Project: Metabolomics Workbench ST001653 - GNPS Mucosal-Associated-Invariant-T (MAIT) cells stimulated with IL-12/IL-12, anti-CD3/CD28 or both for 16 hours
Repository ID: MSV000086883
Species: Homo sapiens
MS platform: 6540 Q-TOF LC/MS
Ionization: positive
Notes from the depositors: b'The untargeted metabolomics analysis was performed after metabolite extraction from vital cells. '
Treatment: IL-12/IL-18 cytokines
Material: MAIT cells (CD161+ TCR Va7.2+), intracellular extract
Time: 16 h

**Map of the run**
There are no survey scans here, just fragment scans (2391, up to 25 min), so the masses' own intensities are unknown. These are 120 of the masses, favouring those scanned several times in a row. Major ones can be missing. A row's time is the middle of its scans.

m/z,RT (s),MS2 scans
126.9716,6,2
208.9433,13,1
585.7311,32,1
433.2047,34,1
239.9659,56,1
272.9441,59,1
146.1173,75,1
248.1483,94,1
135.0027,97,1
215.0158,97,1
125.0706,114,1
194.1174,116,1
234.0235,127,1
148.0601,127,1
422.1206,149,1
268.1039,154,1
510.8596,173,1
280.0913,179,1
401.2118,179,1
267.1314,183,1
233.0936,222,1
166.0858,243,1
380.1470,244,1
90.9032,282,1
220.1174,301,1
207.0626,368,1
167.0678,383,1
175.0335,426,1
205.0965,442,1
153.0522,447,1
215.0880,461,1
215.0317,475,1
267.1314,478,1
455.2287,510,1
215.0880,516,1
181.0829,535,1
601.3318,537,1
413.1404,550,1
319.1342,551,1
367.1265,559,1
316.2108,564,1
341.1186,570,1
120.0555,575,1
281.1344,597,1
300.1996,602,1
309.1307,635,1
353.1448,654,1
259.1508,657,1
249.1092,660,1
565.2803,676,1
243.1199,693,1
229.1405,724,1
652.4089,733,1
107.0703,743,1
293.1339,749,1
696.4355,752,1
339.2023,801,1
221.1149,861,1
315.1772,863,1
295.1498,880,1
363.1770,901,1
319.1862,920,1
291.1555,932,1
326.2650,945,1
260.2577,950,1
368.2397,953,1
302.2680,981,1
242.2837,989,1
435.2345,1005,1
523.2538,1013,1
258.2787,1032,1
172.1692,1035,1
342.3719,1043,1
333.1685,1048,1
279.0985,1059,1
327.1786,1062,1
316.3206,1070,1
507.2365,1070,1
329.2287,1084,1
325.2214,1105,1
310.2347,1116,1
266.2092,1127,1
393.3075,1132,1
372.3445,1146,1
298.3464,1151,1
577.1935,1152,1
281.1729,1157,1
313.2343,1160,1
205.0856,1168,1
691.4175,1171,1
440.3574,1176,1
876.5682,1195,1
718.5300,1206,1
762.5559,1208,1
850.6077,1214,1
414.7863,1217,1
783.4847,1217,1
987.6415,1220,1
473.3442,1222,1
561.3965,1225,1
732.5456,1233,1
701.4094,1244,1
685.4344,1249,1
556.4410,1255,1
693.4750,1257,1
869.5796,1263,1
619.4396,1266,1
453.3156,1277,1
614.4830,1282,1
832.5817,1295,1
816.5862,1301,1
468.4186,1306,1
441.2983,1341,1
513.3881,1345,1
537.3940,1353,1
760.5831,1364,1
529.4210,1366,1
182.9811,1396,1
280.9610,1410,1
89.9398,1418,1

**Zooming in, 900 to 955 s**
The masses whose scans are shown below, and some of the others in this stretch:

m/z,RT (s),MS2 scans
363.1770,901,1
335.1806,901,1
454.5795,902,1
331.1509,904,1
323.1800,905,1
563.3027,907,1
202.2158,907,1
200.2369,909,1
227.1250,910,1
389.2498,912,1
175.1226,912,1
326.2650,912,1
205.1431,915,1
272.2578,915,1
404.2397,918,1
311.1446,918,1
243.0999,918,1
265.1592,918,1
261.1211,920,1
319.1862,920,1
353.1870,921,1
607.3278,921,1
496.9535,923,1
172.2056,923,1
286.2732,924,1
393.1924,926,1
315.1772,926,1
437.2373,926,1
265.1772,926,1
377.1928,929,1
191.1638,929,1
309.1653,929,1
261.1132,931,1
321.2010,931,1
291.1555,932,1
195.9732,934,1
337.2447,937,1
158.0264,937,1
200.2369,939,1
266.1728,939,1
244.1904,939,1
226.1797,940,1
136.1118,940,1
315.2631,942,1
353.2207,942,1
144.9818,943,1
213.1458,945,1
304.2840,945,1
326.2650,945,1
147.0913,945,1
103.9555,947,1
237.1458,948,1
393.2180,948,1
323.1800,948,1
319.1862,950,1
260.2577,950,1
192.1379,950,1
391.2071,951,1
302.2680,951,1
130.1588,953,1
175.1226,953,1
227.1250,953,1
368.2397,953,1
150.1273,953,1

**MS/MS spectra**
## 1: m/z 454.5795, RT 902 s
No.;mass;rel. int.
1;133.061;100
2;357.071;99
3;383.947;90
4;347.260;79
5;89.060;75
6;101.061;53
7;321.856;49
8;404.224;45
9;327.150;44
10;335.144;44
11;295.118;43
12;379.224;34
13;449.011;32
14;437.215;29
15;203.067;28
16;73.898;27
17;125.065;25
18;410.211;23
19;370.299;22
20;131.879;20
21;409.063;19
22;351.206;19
Low-mass fragments fit 101.061 C5H9O2+, 89.060 C4H9O2+. No confident formula. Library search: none.

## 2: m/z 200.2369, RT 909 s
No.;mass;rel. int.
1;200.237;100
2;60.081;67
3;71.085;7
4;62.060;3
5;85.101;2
The ion is C13H30N+.
Peaks:
200.237 C13H30N+ precursor
71.085 C5H11+ loss of C8H19N
60.081 C3H10N+ loss of C10H20

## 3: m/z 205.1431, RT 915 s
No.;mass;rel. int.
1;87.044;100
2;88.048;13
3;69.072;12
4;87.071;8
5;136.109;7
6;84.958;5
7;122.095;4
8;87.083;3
The ion is C10H21O4+.
Peaks:
87.044 C4H7O2+ loss of C6H14O2

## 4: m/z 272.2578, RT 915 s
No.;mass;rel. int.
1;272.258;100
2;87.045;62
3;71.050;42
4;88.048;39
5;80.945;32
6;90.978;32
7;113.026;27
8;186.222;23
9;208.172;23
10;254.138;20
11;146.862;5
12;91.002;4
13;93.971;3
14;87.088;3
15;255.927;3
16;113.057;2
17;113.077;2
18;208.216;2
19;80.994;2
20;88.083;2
Ion C16H34NO2+, likely [M+H]+ of C16H33NO2; structure open.

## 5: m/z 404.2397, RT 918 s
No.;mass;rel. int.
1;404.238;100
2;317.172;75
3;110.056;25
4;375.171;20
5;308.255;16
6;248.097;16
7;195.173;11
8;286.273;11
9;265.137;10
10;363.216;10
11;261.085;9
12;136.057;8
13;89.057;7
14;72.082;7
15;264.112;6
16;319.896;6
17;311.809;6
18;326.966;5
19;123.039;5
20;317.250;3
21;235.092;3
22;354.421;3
Best ion formula, uncertain: C21H35NNaO5+. This ion alone may not settle the call.

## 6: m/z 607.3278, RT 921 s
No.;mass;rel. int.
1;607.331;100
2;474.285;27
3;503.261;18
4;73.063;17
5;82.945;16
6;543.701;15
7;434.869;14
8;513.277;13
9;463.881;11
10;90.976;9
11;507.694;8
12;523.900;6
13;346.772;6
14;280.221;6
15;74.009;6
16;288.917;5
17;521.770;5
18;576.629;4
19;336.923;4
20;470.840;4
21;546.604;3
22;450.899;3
Best ion formula, uncertain: C27H52NaO13+. This ion alone may not settle the call.

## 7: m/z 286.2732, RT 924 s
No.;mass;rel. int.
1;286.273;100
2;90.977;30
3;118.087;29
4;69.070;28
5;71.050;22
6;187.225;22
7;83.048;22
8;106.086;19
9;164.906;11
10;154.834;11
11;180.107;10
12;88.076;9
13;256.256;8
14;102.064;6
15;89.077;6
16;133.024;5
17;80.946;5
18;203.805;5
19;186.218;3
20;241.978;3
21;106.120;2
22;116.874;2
Best ion formula, uncertain: C17H36NO2+.

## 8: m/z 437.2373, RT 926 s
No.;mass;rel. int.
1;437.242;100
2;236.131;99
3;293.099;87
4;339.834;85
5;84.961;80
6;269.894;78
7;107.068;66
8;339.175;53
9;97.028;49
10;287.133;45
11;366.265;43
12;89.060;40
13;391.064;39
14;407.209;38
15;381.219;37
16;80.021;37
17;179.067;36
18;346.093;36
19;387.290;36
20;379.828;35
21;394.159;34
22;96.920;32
Low-mass fragments fit 97.028 C5H5O2+, 89.060 C4H9O2+. No confident formula. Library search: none.

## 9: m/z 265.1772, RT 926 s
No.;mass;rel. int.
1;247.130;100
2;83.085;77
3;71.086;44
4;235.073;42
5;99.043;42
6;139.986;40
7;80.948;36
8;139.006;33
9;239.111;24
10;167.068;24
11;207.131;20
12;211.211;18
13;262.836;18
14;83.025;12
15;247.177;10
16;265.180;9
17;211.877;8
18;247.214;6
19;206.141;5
Low-mass fragments fit 83.085 C6H11+, 71.086 C5H11+. No confident formula. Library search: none.

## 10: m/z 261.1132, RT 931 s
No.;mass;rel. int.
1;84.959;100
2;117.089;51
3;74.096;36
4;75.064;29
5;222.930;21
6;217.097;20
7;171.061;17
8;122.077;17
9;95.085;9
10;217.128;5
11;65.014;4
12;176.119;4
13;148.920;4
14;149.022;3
Low-mass fragments fit 95.085 C7H11+, 74.096 C4H12N+. No confident formula. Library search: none.

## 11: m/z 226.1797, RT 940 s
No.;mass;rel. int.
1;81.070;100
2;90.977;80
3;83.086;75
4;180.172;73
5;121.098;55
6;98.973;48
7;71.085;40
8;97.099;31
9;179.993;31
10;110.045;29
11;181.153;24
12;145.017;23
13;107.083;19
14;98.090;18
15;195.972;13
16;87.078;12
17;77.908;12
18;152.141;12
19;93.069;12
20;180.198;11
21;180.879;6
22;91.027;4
The ion is C13H24NO2+. Much of the strong signal is not assigned to this ion.

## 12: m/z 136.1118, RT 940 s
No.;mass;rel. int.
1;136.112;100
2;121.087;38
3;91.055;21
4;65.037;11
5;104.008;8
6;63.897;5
The ion is C9H14N+.

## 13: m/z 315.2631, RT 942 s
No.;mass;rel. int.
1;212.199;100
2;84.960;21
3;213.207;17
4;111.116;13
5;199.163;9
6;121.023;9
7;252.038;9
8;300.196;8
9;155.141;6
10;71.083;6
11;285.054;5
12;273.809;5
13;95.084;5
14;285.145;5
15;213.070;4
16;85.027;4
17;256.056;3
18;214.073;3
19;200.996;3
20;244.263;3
Best ion formula, uncertain: C17H35N2O3+.

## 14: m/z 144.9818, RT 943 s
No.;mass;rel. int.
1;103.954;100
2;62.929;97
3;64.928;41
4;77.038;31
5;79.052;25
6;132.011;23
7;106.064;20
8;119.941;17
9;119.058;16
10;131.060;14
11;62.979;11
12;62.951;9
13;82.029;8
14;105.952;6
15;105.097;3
Reads as inorganic or metal-containing ion.

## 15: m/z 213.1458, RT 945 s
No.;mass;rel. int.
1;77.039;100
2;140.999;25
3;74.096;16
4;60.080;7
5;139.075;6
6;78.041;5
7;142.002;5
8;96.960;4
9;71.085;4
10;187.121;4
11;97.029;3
Low-mass fragments fit 74.096 C4H12N+, 60.080 C3H10N+. No confident formula. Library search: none.

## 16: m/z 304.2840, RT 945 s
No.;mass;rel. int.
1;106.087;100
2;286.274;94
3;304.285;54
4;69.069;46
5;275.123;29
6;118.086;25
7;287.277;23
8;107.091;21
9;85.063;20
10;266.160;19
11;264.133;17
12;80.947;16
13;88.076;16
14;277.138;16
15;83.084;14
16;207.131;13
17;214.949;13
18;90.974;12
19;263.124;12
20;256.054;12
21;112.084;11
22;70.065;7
The ion is C17H38NO3+.
Peaks:
304.285 C17H38NO3+ precursor
286.274 C17H36NO2+ loss of H2O
118.086 C5H12NO2+ loss of C12H26O
106.087 C4H12NO2+ loss of C13H26O
88.076 C4H10NO+
70.065 C4H8N+
69.069 C5H9+

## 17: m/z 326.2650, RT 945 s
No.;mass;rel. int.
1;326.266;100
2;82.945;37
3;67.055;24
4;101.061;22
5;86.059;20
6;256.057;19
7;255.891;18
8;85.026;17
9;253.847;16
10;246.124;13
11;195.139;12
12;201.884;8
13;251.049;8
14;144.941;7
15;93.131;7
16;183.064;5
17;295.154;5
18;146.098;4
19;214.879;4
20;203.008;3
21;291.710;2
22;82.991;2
The ion is C17H37NNaO3+. This ion alone may not settle the call.

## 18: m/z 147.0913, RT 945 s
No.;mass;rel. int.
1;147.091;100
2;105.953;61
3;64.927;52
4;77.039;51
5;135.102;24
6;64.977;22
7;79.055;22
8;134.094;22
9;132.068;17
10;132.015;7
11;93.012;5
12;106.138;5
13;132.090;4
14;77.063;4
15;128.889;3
The ion is C9H11N2+. This scan alone may not settle the call.

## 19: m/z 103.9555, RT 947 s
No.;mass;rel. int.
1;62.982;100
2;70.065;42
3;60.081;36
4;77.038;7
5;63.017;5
Reads as inorganic or metal-containing ion. This scan alone may not settle the call.

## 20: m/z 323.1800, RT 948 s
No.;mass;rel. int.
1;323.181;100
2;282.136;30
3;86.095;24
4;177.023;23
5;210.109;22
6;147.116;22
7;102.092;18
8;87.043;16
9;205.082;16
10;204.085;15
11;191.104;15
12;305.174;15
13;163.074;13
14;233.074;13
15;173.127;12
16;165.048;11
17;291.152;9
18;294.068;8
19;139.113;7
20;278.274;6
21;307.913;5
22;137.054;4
Low-mass fragments fit 147.116 C11H15+, 102.092 C5H12NO+, 87.043 C4H7O2+. No confident formula. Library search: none.

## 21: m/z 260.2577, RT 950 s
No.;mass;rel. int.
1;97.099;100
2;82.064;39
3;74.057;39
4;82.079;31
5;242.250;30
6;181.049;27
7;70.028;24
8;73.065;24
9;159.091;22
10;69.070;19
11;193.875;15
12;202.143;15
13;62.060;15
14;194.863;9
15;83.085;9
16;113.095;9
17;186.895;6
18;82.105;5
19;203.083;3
The ion is C15H34NO2+. This scan alone may not settle the call. Much of the strong signal is not assigned to this ion.

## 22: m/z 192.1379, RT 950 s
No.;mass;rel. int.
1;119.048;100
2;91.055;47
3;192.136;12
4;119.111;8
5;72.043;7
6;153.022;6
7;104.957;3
The ion is C12H18NO+. Class: Benzene and substituted derivatives. This scan alone may not settle the call.
Peaks:
119.048 C8H7O+ loss of C4H11N
91.055 C7H7+ loss of C5H11NO

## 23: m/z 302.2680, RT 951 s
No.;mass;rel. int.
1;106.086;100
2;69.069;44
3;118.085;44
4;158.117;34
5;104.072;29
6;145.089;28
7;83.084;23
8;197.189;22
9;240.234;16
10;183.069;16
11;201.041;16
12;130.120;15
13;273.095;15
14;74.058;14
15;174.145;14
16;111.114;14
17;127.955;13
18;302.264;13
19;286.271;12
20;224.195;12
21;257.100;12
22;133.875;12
The ion is C17H36NO3+.

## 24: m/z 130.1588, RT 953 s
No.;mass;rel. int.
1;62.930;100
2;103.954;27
The ion is C8H20N+. Much of the strong signal is not assigned to this ion.

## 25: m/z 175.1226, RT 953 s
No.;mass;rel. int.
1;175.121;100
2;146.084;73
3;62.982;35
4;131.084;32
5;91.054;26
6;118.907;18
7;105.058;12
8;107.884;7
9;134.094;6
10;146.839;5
Ion C11H15N2+, likely [M+H]+ of C11H14N2; structure open.
Peaks:
175.121 C11H15N2+ precursor
146.084 C9H10N2+•
105.058 C7H7N+•
91.054 C7H7+ loss of C4H8N2

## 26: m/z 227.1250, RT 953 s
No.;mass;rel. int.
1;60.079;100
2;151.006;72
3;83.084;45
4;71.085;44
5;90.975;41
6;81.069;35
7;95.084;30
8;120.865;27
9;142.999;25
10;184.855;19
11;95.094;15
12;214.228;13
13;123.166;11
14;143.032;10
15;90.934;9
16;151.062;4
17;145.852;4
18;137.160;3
Best ion formula, uncertain: C10H20NaO4+. The call may need more than this one scan. Much of the strong signal is not assigned to this ion.

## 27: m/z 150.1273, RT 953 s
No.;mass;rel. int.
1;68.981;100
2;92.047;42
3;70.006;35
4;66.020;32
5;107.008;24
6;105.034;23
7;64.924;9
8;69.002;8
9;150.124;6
Best ion formula, uncertain: C10H16N+. Much of the strong signal is not assigned to this ion.

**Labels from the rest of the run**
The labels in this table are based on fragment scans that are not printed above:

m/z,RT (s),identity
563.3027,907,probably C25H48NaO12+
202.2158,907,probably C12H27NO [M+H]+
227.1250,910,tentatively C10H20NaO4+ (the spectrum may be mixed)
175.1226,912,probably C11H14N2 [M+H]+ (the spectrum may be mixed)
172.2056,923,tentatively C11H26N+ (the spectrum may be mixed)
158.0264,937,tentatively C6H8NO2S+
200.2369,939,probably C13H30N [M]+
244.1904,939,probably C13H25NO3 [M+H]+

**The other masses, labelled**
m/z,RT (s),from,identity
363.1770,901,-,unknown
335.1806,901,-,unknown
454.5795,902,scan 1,unknown
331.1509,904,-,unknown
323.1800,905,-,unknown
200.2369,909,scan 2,C13H30N+
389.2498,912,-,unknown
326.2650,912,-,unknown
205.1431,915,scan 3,C10H21O4+
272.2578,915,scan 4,probably C16H33NO2 [M+H]+
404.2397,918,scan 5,tentatively C21H35NNaO5+
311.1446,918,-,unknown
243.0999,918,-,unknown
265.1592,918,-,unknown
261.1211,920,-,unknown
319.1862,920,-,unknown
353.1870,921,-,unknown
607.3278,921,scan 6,tentatively C27H52NaO13+
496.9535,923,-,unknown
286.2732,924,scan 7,tentatively C17H36NO2+
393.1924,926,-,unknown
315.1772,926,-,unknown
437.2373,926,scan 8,unknown
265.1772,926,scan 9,unknown
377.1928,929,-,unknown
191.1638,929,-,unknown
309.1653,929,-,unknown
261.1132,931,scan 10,unknown
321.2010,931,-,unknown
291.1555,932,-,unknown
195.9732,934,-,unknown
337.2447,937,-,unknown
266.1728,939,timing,probably [M+Na]+ of the molecule that gives 244.1904 (C13H25NO3)
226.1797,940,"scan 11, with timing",probably [M+H-H2O]+ of the molecule that gives 244.1904 (C13H25NO3)
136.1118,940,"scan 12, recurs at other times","probably C9H14N+ (perhaps background, or a peak's tail)"
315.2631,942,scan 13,tentatively C17H35N2O3+
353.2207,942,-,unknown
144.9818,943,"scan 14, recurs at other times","probably an inorganic or metal-containing ion (perhaps background, or a peak's tail)"
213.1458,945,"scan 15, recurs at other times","unknown (perhaps background, or a peak's tail)"
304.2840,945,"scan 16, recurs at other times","C17H38NO3+ (perhaps background, or a peak's tail)"
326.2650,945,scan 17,probably C17H37NNaO3+
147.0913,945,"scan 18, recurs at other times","probably C9H11N2+ (perhaps background, or a peak's tail)"
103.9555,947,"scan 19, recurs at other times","probably an inorganic or metal-containing ion (perhaps background, or a peak's tail)"
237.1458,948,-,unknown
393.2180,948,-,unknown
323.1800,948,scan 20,unknown
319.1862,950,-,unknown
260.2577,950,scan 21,probably C15H34NO2+ (the spectrum may be mixed)
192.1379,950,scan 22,probably C12H18NO+
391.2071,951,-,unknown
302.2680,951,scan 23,probably C17H36NO3+
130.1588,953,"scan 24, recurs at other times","probably C8H20N+ (the spectrum may be mixed) (perhaps background, or a peak's tail)"
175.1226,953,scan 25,probably C11H14N2 [M+H]+
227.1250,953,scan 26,tentatively C10H20NaO4+ (the spectrum may be mixed)
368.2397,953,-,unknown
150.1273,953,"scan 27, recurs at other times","tentatively C10H16N+ (the spectrum may be mixed) (perhaps background, or a peak's tail)"

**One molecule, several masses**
- At 939 s, 3 masses probably come from one molecule, C13H25NO3: 244.1904 [M+H]+, 266.1728 [M+Na]+ and 226.1797 [M+H-H2O]+.